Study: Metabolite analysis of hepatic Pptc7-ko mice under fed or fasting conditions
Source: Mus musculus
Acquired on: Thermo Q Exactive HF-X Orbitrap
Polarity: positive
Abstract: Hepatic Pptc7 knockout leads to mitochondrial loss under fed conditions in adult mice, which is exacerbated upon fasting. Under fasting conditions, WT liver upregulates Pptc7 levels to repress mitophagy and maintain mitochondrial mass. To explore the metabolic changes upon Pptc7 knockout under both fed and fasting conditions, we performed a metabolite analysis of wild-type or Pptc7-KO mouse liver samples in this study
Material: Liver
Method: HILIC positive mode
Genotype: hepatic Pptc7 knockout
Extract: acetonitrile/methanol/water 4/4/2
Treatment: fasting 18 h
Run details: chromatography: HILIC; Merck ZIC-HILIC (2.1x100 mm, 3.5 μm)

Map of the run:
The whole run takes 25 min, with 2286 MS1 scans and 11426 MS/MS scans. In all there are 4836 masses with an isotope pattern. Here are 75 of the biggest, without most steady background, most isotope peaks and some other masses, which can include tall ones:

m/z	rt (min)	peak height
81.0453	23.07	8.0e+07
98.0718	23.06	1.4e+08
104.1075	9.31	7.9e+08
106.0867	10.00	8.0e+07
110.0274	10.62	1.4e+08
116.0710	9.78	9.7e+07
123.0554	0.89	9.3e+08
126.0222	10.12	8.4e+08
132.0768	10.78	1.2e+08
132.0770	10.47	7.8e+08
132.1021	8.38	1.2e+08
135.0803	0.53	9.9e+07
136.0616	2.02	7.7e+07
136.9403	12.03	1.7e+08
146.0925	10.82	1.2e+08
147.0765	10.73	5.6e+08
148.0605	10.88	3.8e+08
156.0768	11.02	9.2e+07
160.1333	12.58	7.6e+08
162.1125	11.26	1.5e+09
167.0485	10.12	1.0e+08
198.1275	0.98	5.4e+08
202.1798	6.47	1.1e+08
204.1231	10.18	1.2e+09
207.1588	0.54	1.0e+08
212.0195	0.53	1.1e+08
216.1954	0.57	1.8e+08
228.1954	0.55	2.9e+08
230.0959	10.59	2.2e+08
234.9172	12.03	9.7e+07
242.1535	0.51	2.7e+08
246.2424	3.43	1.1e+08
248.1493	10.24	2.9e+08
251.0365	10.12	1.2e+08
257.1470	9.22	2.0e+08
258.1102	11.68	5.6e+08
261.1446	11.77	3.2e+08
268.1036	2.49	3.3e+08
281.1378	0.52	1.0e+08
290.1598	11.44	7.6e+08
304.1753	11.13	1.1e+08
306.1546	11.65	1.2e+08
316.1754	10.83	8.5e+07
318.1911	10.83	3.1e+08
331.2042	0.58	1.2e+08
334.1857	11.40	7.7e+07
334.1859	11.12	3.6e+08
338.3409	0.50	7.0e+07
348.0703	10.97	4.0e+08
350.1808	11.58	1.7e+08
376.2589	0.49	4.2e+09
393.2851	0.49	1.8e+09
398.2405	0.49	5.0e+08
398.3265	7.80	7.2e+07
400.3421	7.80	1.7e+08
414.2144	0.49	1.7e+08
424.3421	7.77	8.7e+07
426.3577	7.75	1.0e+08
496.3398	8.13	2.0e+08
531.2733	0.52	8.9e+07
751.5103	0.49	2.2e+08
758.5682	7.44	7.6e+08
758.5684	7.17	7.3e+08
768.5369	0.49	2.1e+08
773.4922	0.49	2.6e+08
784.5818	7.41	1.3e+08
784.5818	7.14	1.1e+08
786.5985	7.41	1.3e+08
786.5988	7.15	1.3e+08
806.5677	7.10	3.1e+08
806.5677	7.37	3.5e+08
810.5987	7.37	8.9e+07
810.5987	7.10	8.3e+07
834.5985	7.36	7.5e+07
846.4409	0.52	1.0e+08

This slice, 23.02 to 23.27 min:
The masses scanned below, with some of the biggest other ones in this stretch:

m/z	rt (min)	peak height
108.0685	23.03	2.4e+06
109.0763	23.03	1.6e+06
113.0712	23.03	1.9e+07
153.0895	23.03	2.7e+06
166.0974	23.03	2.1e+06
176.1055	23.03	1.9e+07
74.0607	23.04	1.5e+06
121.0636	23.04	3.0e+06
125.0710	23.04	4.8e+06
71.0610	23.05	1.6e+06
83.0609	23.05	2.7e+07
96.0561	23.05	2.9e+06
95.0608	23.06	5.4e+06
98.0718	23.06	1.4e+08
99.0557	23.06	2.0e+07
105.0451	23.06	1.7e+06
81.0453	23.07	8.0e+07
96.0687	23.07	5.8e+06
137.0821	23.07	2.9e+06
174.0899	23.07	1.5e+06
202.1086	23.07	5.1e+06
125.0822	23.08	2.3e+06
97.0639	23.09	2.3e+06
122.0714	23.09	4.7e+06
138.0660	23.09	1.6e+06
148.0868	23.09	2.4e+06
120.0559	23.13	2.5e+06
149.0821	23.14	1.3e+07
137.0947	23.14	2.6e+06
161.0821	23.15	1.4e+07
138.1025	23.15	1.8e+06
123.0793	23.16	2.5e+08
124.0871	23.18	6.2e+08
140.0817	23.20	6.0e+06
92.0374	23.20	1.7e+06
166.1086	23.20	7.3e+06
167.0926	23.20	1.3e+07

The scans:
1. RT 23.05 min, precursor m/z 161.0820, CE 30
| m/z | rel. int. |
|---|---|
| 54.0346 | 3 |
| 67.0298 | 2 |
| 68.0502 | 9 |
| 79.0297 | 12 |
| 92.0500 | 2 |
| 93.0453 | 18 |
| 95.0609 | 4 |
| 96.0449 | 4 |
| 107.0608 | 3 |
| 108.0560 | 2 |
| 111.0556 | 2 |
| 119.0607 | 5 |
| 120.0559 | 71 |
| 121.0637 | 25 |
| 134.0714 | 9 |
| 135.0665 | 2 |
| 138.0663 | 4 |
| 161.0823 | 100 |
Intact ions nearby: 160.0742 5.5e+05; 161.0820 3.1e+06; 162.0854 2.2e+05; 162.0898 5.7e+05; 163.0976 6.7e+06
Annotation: The ion is C8H9N4+. Estimated probability 1.00.
Assigned peaks:
- 161.0823 precursor
- 134.0714 C7H8N3+ (HCN lost)
- 121.0637 C6H7N3+•
- 120.0559 C6H6N3+ (C2H3N lost)
- 119.0607 C7H7N2+ (CH2N2 lost)
- 95.0609 C5H7N2+ (C3H2N2 lost)
- 93.0453 C5H5N2+ (C3H4N2 lost)
- 79.0297 C4H3N2+ (C4H6N2 lost)
- 68.0502 C4H6N+ (C4H3N3 lost)
- 54.0346 C3H4N+

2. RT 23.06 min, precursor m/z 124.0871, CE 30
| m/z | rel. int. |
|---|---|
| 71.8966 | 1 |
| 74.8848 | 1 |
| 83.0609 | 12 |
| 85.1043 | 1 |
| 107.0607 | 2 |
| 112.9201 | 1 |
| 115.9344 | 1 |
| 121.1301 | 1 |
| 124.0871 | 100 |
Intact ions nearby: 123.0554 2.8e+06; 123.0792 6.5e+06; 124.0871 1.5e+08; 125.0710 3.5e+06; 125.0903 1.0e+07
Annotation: The ion is C6H10N3+. Estimated probability 1.00.
Assigned peaks:
- 124.0871 precursor
- 107.0607 C6H7N2+ (NH3 lost)
- 83.0609 C4H7N2+ (C2H3N lost)

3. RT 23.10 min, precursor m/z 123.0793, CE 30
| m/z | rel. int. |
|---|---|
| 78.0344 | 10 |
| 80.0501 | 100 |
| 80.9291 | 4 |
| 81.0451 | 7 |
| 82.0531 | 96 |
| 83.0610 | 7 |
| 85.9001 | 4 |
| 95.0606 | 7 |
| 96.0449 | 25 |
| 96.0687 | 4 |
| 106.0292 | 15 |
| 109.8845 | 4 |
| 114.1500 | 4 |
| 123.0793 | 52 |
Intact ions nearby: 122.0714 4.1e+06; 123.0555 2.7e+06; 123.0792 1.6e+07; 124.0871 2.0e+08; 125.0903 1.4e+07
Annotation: Fragments with one fitting formula: 95.0606 C5H7N2+, 83.0610 C4H7N2+, 81.0451 C4H5N2+, 80.0501 C5H6N+, 78.0344 C5H4N+. No formula scored well. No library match.

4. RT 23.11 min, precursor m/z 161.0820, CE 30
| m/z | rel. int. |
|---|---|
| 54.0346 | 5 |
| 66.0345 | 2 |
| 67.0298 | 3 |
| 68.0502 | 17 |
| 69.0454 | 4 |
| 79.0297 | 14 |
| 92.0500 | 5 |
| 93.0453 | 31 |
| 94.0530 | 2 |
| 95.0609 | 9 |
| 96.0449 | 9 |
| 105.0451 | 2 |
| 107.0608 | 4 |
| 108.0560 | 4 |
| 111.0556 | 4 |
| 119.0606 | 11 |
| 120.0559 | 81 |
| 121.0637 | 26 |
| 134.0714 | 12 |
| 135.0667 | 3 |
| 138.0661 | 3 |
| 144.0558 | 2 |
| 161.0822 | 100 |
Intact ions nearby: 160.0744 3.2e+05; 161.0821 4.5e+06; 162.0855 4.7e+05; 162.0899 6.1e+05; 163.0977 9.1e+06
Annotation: The ion is C8H9N4+. Estimated probability 1.00.
Assigned peaks:
- 161.0822 precursor
- 135.0667 C6H7N4+ (C2H2 lost)
- 134.0714 C7H8N3+ (HCN lost)
- 121.0637 C6H7N3+•
- 120.0559 C6H6N3+ (C2H3N lost)
- 119.0606 C7H7N2+ (CH2N2 lost)
- 108.0560 C5H6N3+ (C3H3N lost)
- 107.0608 C6H7N2+ (C2H2N2 lost)
- 95.0609 C5H7N2+ (C3H2N2 lost)
- 93.0453 C5H5N2+ (C3H4N2 lost)
- 92.0500 C6H6N+ (C2H3N3 lost)
- 79.0297 C4H3N2+ (C4H6N2 lost)
- 69.0454 C3H5N2+ (C5H4N2 lost)
- 68.0502 C4H6N+ (C4H3N3 lost)
- 67.0298 C3H3N2+ (C5H6N2 lost)
- 54.0346 C3H4N+

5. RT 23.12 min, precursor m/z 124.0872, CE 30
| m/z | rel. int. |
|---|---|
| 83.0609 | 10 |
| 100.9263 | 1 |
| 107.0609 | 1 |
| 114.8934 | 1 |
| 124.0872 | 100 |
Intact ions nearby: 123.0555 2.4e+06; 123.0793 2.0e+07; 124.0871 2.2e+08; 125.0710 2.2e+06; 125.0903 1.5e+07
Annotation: The ion is C6H10N3+. Estimated probability 1.00.
Assigned peaks:
- 124.0872 precursor
- 107.0609 C6H7N2+ (NH3 lost)
- 83.0609 C4H7N2+ (C2H3N lost)

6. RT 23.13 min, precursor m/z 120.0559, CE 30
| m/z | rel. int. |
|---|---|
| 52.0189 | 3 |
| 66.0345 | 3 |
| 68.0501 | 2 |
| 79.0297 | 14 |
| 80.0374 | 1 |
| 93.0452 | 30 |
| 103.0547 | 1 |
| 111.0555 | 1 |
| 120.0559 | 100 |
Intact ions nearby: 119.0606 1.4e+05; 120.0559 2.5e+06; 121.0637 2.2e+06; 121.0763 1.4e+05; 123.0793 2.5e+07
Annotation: The ion is C6H6N3+. Estimated probability 1.00.
Assigned peaks:
- 120.0559 precursor
- 93.0452 C5H5N2+ (HCN lost)
- 79.0297 C4H3N2+ (C2H3N lost)
- 66.0345 C4H4N+ (C2H2N2 lost)
- 52.0189 C3H2N+ (C3H4N2 lost)

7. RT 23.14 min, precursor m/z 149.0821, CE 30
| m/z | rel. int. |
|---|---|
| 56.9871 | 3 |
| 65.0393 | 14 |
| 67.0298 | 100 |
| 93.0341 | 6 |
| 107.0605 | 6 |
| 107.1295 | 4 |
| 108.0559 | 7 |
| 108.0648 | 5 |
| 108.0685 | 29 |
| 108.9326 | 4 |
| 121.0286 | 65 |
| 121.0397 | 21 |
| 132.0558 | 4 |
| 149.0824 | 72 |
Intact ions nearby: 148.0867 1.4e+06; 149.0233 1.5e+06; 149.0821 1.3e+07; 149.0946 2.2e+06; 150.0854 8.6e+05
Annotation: The ion is C7H9N4+. Estimated probability 0.98.
Assigned peaks:
- 149.0824 precursor
- 132.0558 C7H6N3+ (NH3 lost)
- 108.0685 C6H8N2+•
- 108.0559 C5H6N3+ (C2H3N lost)
- 107.0605 C6H7N2+ (CH2N2 lost)
- 67.0298 C3H3N2+ (C4H6N2 lost)
- 65.0393 C5H5+ (C2H4N4 lost)
Candidates for C7H8N4 [M+H]+, with the chance of each:
- (2,6-dimethylpyrimidin-4-yl)cyanamide, Cc1cc(NC#N)nc(C)n1 (0.40)
- 5,7-dimethyl-[1,2,4]triazolo[1,5-a]pyrimidine, Cc1cc(C)n2ncnc2n1 (0.08)
- (4,6-Dimethylpyrimidin-2-yl)cyanamide, Cc1cc(C)nc(NC#N)n1 (0.06)
- none of these (0.46)

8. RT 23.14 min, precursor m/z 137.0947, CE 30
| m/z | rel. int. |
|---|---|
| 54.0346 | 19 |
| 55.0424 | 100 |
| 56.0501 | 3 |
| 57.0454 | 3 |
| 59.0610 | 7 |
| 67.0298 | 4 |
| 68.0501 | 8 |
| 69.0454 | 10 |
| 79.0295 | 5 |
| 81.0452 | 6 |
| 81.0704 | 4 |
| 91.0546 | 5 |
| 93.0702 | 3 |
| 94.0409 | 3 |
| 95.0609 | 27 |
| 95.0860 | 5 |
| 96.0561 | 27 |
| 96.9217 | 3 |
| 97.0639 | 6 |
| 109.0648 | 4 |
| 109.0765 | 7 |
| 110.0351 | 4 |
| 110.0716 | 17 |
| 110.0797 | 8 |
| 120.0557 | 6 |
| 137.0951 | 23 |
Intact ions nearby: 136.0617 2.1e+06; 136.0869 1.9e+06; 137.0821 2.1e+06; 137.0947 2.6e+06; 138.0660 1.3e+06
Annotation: Fragments with one fitting formula: 110.0716 C5H8N3+, 109.0765 C6H9N2+, 95.0609 C5H7N2+, 81.0452 C4H5N2+, 79.0295 C4H3N2+, 69.0454 C3H5N2+, 68.0501 C4H6N+, 59.0610 C2H7N2+. Often a marker: 110.0716 (histidine immonium); isomers are possible. No formula scored well. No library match. The spectrum may be mixed.

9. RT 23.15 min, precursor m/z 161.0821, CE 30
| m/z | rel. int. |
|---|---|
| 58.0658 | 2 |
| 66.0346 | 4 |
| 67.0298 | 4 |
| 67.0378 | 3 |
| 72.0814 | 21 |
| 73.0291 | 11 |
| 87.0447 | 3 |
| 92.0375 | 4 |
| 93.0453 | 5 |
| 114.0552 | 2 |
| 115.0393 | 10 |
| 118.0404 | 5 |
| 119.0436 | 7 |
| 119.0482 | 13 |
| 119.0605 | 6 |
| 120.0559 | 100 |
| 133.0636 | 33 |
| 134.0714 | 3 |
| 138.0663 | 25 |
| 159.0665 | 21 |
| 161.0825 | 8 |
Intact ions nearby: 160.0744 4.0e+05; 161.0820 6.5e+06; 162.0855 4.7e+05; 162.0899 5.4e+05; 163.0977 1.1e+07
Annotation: The ion is C8H9N4+. Estimated probability 0.98.
Assigned peaks:
- 161.0825 precursor
- 133.0636 C7H7N3+•
- 120.0559 C6H6N3+ (C2H3N lost)
- 119.0605 C7H7N2+ (CH2N2 lost)
- 119.0482 C6H5N3+•
- 118.0404 C6H4N3+ (C2H5N lost)
- 93.0453 C5H5N2+ (C3H4N2 lost)
- 67.0298 C3H3N2+ (C5H6N2 lost)
- 66.0346 C4H4N+ (C4H5N3 lost)

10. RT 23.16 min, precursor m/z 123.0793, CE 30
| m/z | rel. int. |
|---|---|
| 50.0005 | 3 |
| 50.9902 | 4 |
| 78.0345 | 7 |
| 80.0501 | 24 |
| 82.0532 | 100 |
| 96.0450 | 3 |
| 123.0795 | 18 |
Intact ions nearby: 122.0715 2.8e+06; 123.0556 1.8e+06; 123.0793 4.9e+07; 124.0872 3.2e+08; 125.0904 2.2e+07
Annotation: Fragments with one fitting formula: 80.0501 C5H6N+, 78.0345 C5H4N+. No formula scored well. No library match.

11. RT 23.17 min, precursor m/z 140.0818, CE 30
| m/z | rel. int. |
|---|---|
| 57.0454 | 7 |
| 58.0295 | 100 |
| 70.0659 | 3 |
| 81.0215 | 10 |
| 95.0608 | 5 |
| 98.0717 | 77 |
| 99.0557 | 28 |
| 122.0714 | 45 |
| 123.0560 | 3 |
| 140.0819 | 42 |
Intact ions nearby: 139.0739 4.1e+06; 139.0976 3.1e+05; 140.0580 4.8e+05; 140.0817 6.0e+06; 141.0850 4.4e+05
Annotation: Ion C6H10N3O+, likely [M+H]+ of C6H9N3O; structure open. Estimated probability 0.95.
Assigned peaks:
- 140.0819 precursor
- 122.0714 C6H8N3+ (H2O lost)
- 99.0557 C4H7N2O+ (C2H3N lost)
- 98.0717 C4H8N3+ (C2H2O lost)
- 95.0608 C5H7N2+ (CH3NO lost)
- 58.0295 C2H4NO+ (C4H6N2 lost)
- 57.0454 C2H5N2+ (C4H5NO lost)

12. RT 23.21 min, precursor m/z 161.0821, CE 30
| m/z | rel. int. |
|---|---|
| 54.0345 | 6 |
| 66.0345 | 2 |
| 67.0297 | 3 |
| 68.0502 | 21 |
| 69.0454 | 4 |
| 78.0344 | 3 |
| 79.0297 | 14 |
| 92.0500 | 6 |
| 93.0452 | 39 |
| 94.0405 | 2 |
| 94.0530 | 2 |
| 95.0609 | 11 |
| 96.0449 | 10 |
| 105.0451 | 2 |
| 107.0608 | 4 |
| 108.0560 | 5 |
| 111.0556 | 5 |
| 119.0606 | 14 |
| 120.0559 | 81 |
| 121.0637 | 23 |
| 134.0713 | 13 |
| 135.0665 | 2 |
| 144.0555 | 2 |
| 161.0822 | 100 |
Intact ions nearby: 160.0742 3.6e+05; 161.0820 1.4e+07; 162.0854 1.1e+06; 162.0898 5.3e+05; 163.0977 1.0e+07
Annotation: The ion is C8H9N4+. Estimated probability 1.00.
Assigned peaks:
- 161.0822 precursor
- 134.0713 C7H8N3+ (HCN lost)
- 121.0637 C6H7N3+•
- 120.0559 C6H6N3+ (C2H3N lost)
- 119.0606 C7H7N2+ (CH2N2 lost)
- 108.0560 C5H6N3+ (C3H3N lost)
- 107.0608 C6H7N2+ (C2H2N2 lost)
- 95.0609 C5H7N2+ (C3H2N2 lost)
- 93.0452 C5H5N2+ (C3H4N2 lost)
- 92.0500 C6H6N+ (C2H3N3 lost)
- 79.0297 C4H3N2+ (C4H6N2 lost)
- 69.0454 C3H5N2+ (C5H4N2 lost)
- 68.0502 C4H6N+ (C4H3N3 lost)
- 54.0345 C3H4N+

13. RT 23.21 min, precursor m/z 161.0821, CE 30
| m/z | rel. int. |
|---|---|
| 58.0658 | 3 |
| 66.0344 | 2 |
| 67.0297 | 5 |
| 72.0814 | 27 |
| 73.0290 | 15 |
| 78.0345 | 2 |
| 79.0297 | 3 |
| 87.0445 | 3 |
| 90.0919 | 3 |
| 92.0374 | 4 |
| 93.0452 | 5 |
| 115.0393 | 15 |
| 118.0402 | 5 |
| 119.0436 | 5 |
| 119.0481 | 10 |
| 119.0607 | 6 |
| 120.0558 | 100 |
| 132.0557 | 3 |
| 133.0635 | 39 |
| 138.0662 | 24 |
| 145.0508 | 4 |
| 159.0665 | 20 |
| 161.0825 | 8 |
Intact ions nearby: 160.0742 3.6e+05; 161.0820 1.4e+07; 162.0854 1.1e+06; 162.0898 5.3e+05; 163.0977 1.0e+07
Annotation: The ion is C8H9N4+. Estimated probability 0.98.
Assigned peaks:
- 161.0825 precursor
- 133.0635 C7H7N3+•
- 120.0558 C6H6N3+ (C2H3N lost)
- 119.0607 C7H7N2+ (CH2N2 lost)
- 118.0402 C6H4N3+ (C2H5N lost)
- 93.0452 C5H5N2+ (C3H4N2 lost)
- 67.0297 C3H3N2+ (C5H6N2 lost)

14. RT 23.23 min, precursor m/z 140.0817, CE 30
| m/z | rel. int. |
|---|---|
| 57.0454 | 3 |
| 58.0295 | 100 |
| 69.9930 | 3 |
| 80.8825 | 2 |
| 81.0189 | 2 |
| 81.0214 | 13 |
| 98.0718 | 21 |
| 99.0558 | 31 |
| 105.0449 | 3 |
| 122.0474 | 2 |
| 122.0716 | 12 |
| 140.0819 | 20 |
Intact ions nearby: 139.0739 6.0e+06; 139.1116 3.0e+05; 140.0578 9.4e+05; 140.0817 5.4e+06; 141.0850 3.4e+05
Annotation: The ion is C6H10N3O+. Estimated probability 1.00.
Assigned peaks:
- 140.0819 precursor
- 122.0716 C6H8N3+ (H2O lost)
- 99.0558 C4H7N2O+ (C2H3N lost)
- 98.0718 C4H8N3+ (C2H2O lost)
- 81.0214 C4H3NO+•
- 58.0295 C2H4NO+ (C4H6N2 lost)

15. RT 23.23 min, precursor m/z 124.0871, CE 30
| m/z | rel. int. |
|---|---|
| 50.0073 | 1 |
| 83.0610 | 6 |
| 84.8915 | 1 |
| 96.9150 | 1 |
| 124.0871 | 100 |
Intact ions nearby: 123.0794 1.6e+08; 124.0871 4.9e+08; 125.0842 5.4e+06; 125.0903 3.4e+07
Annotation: The ion is C6H10N3+. Estimated probability 0.96.
Assigned peaks:
- 124.0871 precursor
- 83.0610 C4H7N2+ (C2H3N lost)

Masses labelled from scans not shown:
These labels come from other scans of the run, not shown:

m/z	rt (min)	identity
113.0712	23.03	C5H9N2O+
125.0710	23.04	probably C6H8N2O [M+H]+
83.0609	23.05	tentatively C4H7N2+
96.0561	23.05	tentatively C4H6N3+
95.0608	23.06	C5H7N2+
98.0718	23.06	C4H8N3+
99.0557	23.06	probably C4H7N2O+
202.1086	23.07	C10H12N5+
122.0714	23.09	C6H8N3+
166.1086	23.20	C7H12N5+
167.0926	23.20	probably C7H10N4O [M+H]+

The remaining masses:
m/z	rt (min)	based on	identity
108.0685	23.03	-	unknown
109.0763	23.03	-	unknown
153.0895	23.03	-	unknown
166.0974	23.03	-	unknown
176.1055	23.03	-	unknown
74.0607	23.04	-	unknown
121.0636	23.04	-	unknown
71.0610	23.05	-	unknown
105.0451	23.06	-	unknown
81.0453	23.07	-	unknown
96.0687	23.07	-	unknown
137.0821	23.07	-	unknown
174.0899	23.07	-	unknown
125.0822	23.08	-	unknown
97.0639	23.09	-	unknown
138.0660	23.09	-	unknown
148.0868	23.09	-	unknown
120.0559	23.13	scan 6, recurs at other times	C6H6N3+ (perhaps background, or a peak's tail)
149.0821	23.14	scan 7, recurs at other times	C7H9N4+ (perhaps background, or a peak's tail)
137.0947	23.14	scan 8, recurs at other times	unknown (perhaps background, or a peak's tail)
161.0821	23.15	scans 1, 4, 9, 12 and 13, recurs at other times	C8H9N4+ (perhaps background, or a peak's tail)
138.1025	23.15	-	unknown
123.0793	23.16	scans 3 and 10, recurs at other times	unknown (perhaps background, or a peak's tail)
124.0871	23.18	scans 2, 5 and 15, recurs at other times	C6H10N3+ (perhaps background, or a peak's tail)
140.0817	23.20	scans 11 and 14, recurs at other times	probably C6H9N3O [M+H]+ (perhaps background, or a peak's tail)
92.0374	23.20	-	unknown